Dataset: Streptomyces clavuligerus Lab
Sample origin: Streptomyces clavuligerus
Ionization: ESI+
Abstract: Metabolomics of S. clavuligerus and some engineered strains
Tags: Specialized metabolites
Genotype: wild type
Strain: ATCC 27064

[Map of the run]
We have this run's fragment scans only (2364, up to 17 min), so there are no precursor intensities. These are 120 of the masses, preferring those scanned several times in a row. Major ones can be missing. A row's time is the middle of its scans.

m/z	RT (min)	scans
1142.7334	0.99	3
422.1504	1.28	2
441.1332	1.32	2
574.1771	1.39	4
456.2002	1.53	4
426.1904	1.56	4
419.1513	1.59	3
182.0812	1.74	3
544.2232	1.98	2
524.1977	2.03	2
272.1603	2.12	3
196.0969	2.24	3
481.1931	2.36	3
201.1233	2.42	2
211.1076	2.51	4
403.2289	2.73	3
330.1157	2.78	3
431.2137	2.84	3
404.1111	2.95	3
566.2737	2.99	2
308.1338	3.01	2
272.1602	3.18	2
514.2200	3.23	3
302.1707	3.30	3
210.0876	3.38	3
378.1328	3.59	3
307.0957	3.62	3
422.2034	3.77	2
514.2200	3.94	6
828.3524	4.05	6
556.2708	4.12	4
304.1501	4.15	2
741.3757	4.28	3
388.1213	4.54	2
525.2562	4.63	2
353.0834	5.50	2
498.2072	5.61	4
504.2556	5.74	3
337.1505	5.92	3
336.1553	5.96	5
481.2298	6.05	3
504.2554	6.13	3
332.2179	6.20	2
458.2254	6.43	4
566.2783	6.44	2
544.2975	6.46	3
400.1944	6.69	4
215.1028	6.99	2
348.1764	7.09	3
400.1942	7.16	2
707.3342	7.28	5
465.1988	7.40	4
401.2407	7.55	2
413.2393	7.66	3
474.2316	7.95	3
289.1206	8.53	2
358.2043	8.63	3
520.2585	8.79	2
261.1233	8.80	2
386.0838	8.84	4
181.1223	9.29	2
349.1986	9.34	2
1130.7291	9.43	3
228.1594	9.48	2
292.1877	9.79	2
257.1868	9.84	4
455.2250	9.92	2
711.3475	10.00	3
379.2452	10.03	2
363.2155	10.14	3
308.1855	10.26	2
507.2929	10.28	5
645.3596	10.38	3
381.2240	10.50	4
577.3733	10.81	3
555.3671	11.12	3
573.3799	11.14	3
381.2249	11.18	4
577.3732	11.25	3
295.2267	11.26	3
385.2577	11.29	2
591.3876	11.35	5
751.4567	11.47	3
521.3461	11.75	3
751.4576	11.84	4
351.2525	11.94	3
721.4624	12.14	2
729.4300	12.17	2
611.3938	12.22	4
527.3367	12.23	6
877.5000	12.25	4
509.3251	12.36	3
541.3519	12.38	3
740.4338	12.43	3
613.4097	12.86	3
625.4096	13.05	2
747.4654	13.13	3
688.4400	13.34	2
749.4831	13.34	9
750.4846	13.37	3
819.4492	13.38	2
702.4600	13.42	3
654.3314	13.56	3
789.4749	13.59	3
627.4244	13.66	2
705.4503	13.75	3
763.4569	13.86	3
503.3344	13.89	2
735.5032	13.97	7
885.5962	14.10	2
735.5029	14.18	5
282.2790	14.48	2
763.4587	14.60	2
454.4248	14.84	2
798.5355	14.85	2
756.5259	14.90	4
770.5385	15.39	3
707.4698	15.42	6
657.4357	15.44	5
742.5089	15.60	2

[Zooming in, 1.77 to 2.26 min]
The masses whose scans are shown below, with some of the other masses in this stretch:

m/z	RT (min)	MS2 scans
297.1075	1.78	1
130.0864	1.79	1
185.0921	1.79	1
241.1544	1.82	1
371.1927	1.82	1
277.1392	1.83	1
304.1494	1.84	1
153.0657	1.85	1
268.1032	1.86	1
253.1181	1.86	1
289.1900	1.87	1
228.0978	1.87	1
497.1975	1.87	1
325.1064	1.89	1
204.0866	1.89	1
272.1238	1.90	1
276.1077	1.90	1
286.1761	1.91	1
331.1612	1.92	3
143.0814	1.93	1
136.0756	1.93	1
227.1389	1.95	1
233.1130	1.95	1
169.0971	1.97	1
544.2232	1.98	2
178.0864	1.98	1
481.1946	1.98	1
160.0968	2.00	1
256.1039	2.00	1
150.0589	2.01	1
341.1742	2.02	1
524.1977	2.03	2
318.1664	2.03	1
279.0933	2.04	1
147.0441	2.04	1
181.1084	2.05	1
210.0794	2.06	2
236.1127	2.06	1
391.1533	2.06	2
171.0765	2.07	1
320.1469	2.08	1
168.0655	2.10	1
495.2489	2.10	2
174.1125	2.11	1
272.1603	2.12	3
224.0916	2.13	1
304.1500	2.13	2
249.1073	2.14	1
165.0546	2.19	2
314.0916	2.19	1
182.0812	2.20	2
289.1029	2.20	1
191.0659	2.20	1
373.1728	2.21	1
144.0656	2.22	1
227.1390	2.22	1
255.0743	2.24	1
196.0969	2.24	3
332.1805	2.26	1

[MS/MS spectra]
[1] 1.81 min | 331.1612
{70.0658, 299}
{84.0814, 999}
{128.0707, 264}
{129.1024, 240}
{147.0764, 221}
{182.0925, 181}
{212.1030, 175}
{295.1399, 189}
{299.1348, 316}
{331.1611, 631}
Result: Ion formula probably C13H23N4O6+. The call may need more than this one scan.
Assigned peaks: 331.1611: C13H23N4O6+ precursor; 299.1348: C12H19N4O5+ (CH4O lost); 295.1399: C13H19N4O4+ (2 H2O lost); 212.1030: C9H14N3O3+ (C4H9NO3 lost); 182.0925: C8H12N3O2+ (C5H11NO4 lost); 147.0764: C5H11N2O3+ (C8H12N2O3 lost); 129.1024: C6H13N2O+; 128.0707: C6H10NO2+; 84.0814: C5H10N+; 70.0658: C4H8N+

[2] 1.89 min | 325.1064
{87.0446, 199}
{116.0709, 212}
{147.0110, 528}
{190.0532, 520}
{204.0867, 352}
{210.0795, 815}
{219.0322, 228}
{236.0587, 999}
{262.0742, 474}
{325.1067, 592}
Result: Ion C11H21N2O7S+, likely [M+H]+ of C11H20N2O7S; structure open. Likely class: Carboxylic acids and derivatives.
Assigned peaks: 325.1067: C11H21N2O7S+ precursor; 262.0742: C10H16NO5S+ (CH5NO2 lost); 236.0587: C8H14NO5S+ (C3H7NO2 lost); 219.0322: C8H11O5S+ (C3H10N2O2 lost); 210.0795: C7H16NO4S+ (C4H5NO3 lost); 204.0867: C8H14NO5+ (C3H7NO2S lost); 190.0532: C7H12NO3S+ (C4H9NO4 lost); 147.0110: C5H7O3S+ (C6H14N2O4 lost); 116.0709: C5H10NO2+; 87.0446: C4H7O2+

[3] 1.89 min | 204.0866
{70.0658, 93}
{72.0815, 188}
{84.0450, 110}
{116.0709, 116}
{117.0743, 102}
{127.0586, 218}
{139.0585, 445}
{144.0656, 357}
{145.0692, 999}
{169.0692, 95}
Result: Ion C8H14NO5+, likely [M+H]+ of C8H13NO5; structure open. Much of the strong signal is not assigned to this ion.

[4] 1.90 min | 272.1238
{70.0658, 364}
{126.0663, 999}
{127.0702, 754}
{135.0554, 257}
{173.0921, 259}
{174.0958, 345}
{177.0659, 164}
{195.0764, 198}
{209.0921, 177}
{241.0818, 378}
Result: Ion C11H18N3O5+, likely [M+H]+ of C11H17N3O5; structure open. This scan alone may not settle the call.
Assigned peaks: 241.0818: C10H13N2O5+ (CH5N lost); 209.0921: C10H13N2O3+ (CH5NO2 lost); 195.0764: C9H11N2O3+ (C2H7NO2 lost); 177.0659: C9H9N2O2+; 173.0921: C7H13N2O3+ (C4H5NO2 lost); 135.0554: C7H7N2O+ (C4H11NO4 lost); 126.0663: C5H8N3O+ (C6H10O4 lost); 70.0658: C4H8N+

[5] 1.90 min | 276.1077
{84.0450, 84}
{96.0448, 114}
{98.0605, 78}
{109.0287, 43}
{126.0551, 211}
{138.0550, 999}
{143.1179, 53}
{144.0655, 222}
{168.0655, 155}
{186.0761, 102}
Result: Ion formula C11H18NO7+; adduct and structure open. Likely class: Organooxygen compounds.
Assigned peaks: 186.0761: C8H12NO4+ (C3H6O3 lost); 168.0655: C8H10NO3+ (C3H8O4 lost); 144.0655: C6H10NO3+ (C5H8O4 lost); 138.0550: C7H8NO2+ (C4H10O5 lost); 126.0551: C6H8NO2+ (C5H10O5 lost); 109.0287: C6H5O2+ (C5H13NO5 lost); 98.0605: C5H8NO+ (C6H10O6 lost); 96.0448: C5H6NO+ (C6H12O6 lost); 84.0450: C4H6NO+ (C7H12O6 lost)

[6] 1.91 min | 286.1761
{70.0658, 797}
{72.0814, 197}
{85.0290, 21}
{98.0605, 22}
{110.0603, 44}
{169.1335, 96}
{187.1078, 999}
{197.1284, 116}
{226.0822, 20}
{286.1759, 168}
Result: Tentatively Val-Pro-Ala, CC(NC(=O)C1CCCN1C(=O)C(N)C(C)C)C(=O)O or a related isomer (C13H23N3O4, [M+H]+).
Assigned peaks: 286.1759: C13H24N3O4+ precursor; 197.1284: C10H17N2O2+ (C3H7NO2 lost); 187.1078: C8H15N2O3+ (C5H9NO lost); 169.1335: C9H17N2O+ (C4H7NO3 lost); 110.0603: C6H8NO+ (C7H16N2O3 lost); 72.0814: C4H10N+; 70.0658: C4H8N+

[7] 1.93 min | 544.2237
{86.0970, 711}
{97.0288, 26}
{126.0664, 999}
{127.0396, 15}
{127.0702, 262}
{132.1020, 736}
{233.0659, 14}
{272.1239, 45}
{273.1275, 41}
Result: Low-mass fragments fit 132.1020 C6H14NO2+, 126.0664 C5H8N3O+, 86.0970 C5H12N+. Often a marker: 86.0970 (leucine or isoleucine immonium); isomers are possible. No confident formula. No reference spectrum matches.

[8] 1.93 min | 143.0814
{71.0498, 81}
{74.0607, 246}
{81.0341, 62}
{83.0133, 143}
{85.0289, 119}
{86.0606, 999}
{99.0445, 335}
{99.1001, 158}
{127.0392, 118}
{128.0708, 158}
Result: Ion formula C6H11N2O2+; adduct and structure open.
Assigned peaks: 99.0445: C5H7O2+ (CH4N2 lost); 86.0606: C4H8NO+ (C2H3NO lost); 85.0289: C4H5O2+ (C2H6N2 lost); 83.0133: C4H3O2+ (C2H8N2 lost); 81.0341: C5H5O+ (CH6N2O lost); 74.0607: C3H8NO+ (C3H3NO lost); 71.0498: C4H7O+ (C2H4N2O lost)

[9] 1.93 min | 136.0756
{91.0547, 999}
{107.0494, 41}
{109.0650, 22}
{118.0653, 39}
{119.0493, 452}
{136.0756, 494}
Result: Ion formula C8H10NO+; adduct and structure open.
Assigned peaks: 136.0756: C8H10NO+ precursor; 119.0493: C8H7O+ (NH3 lost); 107.0494: C7H7O+ (CH3N lost); 91.0547: C7H7+ (CH3NO lost)

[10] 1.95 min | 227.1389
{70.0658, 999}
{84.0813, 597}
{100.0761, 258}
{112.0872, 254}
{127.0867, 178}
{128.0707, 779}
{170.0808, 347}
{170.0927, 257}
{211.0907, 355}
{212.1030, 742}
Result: Ion C11H19N2O3+, likely [M+H]+ of C11H18N2O3; structure open. Likely class: Carboxylic acids and derivatives.
Assigned peaks: 170.0808: C8H12NO3+ (C3H7N lost); 128.0707: C6H10NO2+ (C5H9NO lost); 127.0867: C6H11N2O+ (C5H8O2 lost); 100.0761: C5H10NO+ (C6H9NO2 lost); 84.0813: C5H10N+ (C6H9NO3 lost); 70.0658: C4H8N+ (C7H11NO3 lost)

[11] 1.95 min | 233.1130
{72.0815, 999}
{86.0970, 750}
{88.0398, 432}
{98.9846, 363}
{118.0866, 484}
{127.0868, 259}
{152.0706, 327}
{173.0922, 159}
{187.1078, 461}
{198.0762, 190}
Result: Ion C9H17N2O5+, likely [M+H]+ of C9H16N2O5; structure open. Likely class: Carboxylic acids and derivatives.
Candidates for C9H16N2O5 [M+H]+, with the chance of each: 0.18 Aspartyl-Valine, CC(C)C(NC(=O)C(N)CC(=O)O)C(=O)O; 0.82 other
Assigned peaks: 198.0762: C9H12NO4+ (H2O + NH3 lost); 187.1078: C8H15N2O3+ (CH2O2 lost); 173.0922: C7H13N2O3+ (C2H4O2 lost); 152.0706: C8H10NO2+; 127.0868: C6H11N2O+ (C3H6O4 lost); 118.0866: C5H12NO2+ (C4H5NO3 lost); 88.0398: C3H6NO2+ (C6H11NO3 lost); 86.0970: C5H12N+ (C4H5NO5 lost); 72.0815: C4H10N+ (C5H7NO5 lost)

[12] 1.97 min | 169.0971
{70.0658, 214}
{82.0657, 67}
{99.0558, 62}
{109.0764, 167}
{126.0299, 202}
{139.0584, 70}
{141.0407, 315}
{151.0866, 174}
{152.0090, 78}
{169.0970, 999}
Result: Ion C8H13N2O2+, likely [M+H]+ of C8H12N2O2; structure open.
Assigned peaks: 169.0970: C8H13N2O2+ precursor; 151.0866: C8H11N2O+ (H2O lost); 109.0764: C6H9N2+ (C2H4O2 lost); 99.0558: C4H7N2O+ (C4H6O lost); 82.0657: C5H8N+ (C3H5NO2 lost); 70.0658: C4H8N+ (C4H5NO2 lost)

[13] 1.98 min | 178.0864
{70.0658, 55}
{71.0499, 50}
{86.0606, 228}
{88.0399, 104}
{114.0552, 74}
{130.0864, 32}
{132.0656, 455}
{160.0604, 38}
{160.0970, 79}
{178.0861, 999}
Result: Ion formula probably C10H12NO2+. Another ion of the same compound would help confirm this.

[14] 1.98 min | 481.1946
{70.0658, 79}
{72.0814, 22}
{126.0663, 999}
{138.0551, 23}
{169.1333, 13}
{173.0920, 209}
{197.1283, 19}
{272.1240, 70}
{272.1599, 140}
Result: Low-mass fragments fit 173.0920 C7H13N2O3+, 126.0663 C5H8N3O+. No confident formula. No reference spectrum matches.

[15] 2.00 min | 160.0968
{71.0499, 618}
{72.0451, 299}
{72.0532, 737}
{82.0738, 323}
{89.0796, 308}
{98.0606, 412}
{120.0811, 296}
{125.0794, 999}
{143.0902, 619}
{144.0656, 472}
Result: Ion C7H14NO3+, likely [M+H]+ of C7H13NO3; structure open. Much of the strong signal is not assigned to this ion.

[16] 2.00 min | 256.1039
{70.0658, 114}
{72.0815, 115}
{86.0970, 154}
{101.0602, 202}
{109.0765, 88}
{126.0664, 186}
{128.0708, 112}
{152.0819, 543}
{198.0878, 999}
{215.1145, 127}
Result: Ranked ion formulas (unconfirmed): C9H14N5O4+ 0.69. Top candidate: [M+H]+ of C9H13N5O4. Under C9H14N5O4+: fragments: 198.0878 C8H12N3O3+, 152.0819 C7H10N3O+, 128.0708 C6H10NO2+, 126.0664 C5H8N3O+, 109.0765 C6H9N2+, 101.0602 C5H9O2+, 86.0970 C5H12N+, 72.0815 C4H10N+, 70.0658 C4H8N+. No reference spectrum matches.

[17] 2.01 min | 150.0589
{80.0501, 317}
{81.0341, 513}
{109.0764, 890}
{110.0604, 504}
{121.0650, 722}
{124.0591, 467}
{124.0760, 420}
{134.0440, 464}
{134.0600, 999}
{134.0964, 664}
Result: No confident formula. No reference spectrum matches.

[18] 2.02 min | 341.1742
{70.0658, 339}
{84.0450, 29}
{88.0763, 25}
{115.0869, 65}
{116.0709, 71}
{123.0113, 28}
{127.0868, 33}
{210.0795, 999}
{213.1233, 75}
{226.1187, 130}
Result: Low-mass fragments fit 116.0709 C5H10NO2+, 115.0869 C5H11N2O+. No confident formula. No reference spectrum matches.

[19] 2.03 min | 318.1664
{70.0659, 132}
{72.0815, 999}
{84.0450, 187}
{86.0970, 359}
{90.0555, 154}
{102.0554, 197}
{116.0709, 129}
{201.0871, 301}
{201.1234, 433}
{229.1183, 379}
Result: Ion C13H24N3O6+, likely [M+H]+ of C13H23N3O6; structure open.
Assigned peaks: 229.1183: C10H17N2O4+ (C3H7NO2 lost); 201.1234: C9H17N2O3+ (C4H7NO3 lost); 201.0871: C8H13N2O4+ (C5H11NO2 lost); 116.0709: C5H10NO2+; 102.0554: C4H8NO2+; 90.0555: C3H8NO2+; 86.0970: C5H12N+; 84.0450: C4H6NO+; 72.0815: C4H10N+; 70.0659: C4H8N+

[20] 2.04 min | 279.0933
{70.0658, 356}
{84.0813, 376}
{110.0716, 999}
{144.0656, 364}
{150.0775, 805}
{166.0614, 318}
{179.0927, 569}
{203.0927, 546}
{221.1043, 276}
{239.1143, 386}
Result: Low-mass fragments fit 150.0775 C6H8N5+, 144.0656 C6H10NO3+, 110.0716 C5H8N3+, 84.0813 C5H10N+. Often a marker: 110.0716 (histidine immonium), 84.0813 (lysine or pipecolate immonium); isomers are possible. No confident formula. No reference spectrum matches.

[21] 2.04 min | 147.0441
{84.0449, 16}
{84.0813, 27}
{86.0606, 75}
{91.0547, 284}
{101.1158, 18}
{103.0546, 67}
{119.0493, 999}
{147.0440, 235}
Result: Ion formula C9H7O2+; adduct and structure open.
Assigned peaks: 147.0440: C9H7O2+ precursor; 119.0493: C8H7O+ (CO lost); 103.0546: C8H7+ (CO2 lost); 91.0547: C7H7+ (C2O2 lost)

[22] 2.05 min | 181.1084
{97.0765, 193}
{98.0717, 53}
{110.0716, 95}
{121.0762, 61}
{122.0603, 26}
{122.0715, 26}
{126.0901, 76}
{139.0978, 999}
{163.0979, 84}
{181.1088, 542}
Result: Ion formula C8H13N4O+; adduct and structure open.
Assigned peaks: 181.1088: C8H13N4O+ precursor; 163.0979: C8H11N4+ (H2O lost); 139.0978: C6H11N4+ (C2H2O lost); 121.0762: C7H9N2+ (CH4N2O lost); 110.0716: C5H8N3+ (C3H5NO lost); 98.0717: C4H8N3+ (C4H5NO lost); 97.0765: C5H9N2+ (C3H4N2O lost)

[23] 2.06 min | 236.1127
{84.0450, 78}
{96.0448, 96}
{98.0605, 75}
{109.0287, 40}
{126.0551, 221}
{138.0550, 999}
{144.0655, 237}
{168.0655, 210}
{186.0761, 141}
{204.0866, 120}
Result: Neutral formula C9H17NO6 ([M+H]+); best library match Methyl 2-acetamido-2-deoxy-beta-D-glucopyranoside, SMILES COC1OC(CO)C(O)C(O)C1NC(C)=O. Compound class: Organic oxygen compounds / Organooxygen compounds.
Assigned peaks: 204.0866: C8H14NO5+ HexNAc oxonium; 186.0761: C8H12NO4+; 168.0655: C8H10NO3+; 144.0655: C6H10NO3+ (C3H8O3 lost); 138.0550: C7H8NO2+; 126.0551: C6H8NO2+; 96.0448: C5H6NO+; 84.0450: C4H6NO+ (C5H12O5 lost)

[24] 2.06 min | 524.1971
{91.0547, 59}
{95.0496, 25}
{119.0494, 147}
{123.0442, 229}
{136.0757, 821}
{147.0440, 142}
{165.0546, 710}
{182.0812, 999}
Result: Formula only (level 4): ion C21H34NO14+; adduct uncertain.
Assigned peaks: 182.0812: C9H12NO3+; 165.0546: C9H9O3+; 147.0440: C9H7O2+; 123.0442: C7H7O2+; 119.0494: C8H7O+; 91.0547: C7H7+

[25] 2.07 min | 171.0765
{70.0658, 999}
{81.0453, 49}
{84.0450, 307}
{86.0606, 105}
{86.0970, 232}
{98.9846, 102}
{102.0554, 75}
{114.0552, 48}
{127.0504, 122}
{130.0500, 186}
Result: Ion formula C7H11N2O3+; adduct and structure open.
Assigned peaks: 130.0500: C5H8NO3+ (C2H3N lost); 127.0504: C5H7N2O2+ (C2H4O lost); 114.0552: C5H8NO2+ (C2H3NO lost); 102.0554: C4H8NO2+ (C3H3NO lost); 86.0606: C4H8NO+ (C3H3NO2 lost); 84.0450: C4H6NO+ (C3H5NO2 lost); 81.0453: C4H5N2+ (C3H6O3 lost); 70.0658: C4H8N+ (C3H3NO3 lost)

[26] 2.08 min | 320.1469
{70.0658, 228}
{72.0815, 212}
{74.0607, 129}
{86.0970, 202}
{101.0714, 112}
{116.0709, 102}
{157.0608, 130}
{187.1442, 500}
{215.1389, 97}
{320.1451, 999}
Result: Low-mass fragments fit 157.0608 C6H9N2O3+, 116.0709 C5H10NO2+, 101.0714 C4H9N2O+, 86.0970 C5H12N+. Often a marker: 86.0970 (leucine or isoleucine immonium); isomers are possible. No confident formula. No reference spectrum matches.

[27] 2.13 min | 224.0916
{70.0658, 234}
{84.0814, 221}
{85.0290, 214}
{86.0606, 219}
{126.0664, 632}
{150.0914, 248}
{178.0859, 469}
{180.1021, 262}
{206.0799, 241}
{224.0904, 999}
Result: Precursor loses CO2 to 180.1021, CH2O2 to 178.0859, C2H2O3 to 150.0914. Low-mass fragments fit 150.0914 C9H12NO+, 86.0606 C4H8NO+. No confident formula. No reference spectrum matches.

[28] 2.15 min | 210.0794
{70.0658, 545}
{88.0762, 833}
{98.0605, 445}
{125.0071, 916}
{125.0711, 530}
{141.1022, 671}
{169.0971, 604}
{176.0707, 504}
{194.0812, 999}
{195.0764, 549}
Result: Ion formula probably C7H16NO4S+. The call may need more than this one scan. Much of the strong signal is not assigned to this ion.

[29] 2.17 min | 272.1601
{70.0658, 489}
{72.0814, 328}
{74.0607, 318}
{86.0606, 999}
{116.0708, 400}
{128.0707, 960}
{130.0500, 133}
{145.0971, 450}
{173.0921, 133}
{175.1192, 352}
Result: Ion formula probably C12H22N3O4+.
Assigned peaks: 173.0921: C7H13N2O3+ (C5H9NO lost); 145.0971: C6H13N2O2+ (C6H9NO2 lost); 130.0500: C5H8NO3+ (C7H14N2O lost); 128.0707: C6H10NO2+ (C6H12N2O2 lost); 116.0708: C5H10NO2+ (C7H12N2O2 lost); 86.0606: C4H8NO+ (C8H14N2O3 lost); 74.0607: C3H8NO+ (C9H14N2O3 lost); 72.0814: C4H10N+; 70.0658: C4H8N+

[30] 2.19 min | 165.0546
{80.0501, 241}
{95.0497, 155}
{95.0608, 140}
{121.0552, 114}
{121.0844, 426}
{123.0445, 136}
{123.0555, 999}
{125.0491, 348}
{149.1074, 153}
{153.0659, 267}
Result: Precursor loses C2H2O to 123.0445. Low-mass fragments fit 123.0555 C6H7N2O+, 123.0445 C7H7O2+, 95.0608 C5H7N2+, 95.0497 C6H7O+. No confident formula. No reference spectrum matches.

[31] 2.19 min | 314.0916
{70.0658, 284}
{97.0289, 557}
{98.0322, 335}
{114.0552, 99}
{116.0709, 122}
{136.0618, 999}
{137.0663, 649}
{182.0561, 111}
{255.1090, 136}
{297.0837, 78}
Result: Tentatively 5'-Deoxy-5'-(methylsulfinyl)adenosine, C[S+]([O-])CC1OC(n2cnc3c(N)ncnc32)C(O)C1O or a related isomer (C11H15N5O4S, [M+H]+). Likely class: 5'-deoxyribonucleosides.
Candidates for C11H15N5O4S [M+H]+, with the chance of each: 0.34 5'-Deoxy-5'-(methylsulfinyl)adenosine, C[S+]([O-])CC1OC(n2cnc3c(N)ncnc32)C(O)C1O; 0.66 other
Assigned peaks: 255.1090: C10H15N4O4+ (CHNS lost); 182.0561: C7H8N3O3+ (C4H8N2OS lost); 136.0618: C5H6N5+ (C6H10O4S lost); 116.0709: C5H10NO2+ (C6H6N4O2S lost); 114.0552: C5H8NO2+; 97.0289: C5H5O2+; 70.0658: C4H8N+

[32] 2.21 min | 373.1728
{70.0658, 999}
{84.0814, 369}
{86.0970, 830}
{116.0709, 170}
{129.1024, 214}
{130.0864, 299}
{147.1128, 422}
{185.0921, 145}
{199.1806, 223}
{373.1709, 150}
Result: Low-mass fragments fit 147.1128 C6H15N2O2+, 130.0864 C6H12NO2+, 129.1024 C6H13N2O+, 116.0709 C5H10NO2+, 86.0970 C5H12N+. Often a marker: 86.0970 (leucine or isoleucine immonium); isomers are possible. No confident formula. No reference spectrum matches.

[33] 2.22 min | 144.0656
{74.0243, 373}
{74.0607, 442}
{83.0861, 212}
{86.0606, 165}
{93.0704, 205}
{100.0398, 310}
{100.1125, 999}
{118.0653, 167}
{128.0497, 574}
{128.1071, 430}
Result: Ion formula C6H10NO3+; adduct and structure open. Much of the strong signal is not assigned to this ion.

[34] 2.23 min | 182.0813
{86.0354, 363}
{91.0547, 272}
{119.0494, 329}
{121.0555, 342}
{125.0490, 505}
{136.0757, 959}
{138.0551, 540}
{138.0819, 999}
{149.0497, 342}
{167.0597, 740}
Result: Ion C9H12NO3+, likely [M+H]+ of C9H11NO3; structure open.

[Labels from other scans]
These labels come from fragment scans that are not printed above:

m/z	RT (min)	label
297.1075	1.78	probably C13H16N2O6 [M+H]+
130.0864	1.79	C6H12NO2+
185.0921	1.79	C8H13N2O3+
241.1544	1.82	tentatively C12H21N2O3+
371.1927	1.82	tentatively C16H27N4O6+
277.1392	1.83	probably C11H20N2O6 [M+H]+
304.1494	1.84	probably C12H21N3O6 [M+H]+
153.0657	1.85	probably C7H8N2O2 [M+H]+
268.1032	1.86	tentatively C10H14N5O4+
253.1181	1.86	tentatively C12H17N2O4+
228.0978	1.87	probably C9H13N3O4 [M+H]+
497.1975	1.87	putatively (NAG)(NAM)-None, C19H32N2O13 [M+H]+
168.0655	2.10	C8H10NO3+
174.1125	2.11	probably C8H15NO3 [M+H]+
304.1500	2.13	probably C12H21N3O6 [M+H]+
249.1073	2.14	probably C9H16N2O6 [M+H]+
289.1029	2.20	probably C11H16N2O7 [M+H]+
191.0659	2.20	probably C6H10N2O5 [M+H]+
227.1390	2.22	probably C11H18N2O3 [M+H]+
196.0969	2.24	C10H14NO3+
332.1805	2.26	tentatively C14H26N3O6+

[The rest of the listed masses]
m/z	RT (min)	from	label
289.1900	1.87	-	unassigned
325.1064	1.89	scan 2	probably C11H20N2O7S [M+H]+
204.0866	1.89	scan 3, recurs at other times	probably C8H13NO5 [M+H]+ (the spectrum may be mixed) (perhaps background, or a peak's tail)
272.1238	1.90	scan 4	probably C11H17N3O5 [M+H]+
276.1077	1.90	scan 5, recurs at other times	C11H18NO7+ (perhaps background, or a peak's tail)
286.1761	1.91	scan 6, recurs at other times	tentatively Val-Pro-Ala or an isomer, C13H23N3O4 [M+H]+ (perhaps background, or a peak's tail)
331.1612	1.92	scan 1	tentatively C13H23N4O6+
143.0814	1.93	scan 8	C6H11N2O2+
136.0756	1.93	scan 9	C8H10NO+
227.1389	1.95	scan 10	probably C11H18N2O3 [M+H]+
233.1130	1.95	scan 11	probably C9H16N2O5 [M+H]+
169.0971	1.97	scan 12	probably C8H12N2O2 [M+H]+
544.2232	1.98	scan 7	unassigned
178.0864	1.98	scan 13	tentatively C10H12NO2+
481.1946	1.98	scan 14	unassigned
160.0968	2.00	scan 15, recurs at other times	probably C7H13NO3 [M+H]+ (the spectrum may be mixed) (perhaps background, or a peak's tail)
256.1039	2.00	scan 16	unassigned
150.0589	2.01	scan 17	unassigned
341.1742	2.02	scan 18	unassigned
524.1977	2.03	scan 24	C21H34NO14+
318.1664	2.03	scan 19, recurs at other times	probably C13H23N3O6 [M+H]+ (perhaps background, or a peak's tail)
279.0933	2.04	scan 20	unassigned
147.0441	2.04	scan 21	C9H7O2+
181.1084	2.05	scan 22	C8H13N4O+
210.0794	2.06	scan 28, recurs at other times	tentatively C7H16NO4S+ (the spectrum may be mixed) (perhaps background, or a peak's tail)
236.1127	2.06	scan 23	putatively Methyl 2-acetamido-2-deoxy-beta-D-glucopyranoside, C9H17NO6 [M+H]+
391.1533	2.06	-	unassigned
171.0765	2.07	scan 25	C7H11N2O3+
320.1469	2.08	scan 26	unassigned
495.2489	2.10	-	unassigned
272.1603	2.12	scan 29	tentatively C12H22N3O4+
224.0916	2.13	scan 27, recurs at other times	unassigned (perhaps background, or a peak's tail)
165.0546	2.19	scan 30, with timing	probably [M+H-NH3]+ of the molecule that gives 182.0812 (C9H11NO3)
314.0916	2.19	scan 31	tentatively 5'-Deoxy-5'-(methylsulfinyl)adenosine or an isomer, C11H15N5O4S [M+H]+
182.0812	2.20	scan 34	probably C9H11NO3 [M+H]+
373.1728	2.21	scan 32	unassigned
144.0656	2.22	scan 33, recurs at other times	probably C6H10NO3+ (the spectrum may be mixed) (perhaps background, or a peak's tail)
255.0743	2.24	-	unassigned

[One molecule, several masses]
- At 2.20 min, 2 masses probably come from one molecule, C9H11NO3: 182.0812 [M+H]+ and 165.0546 [M+H-NH3]+.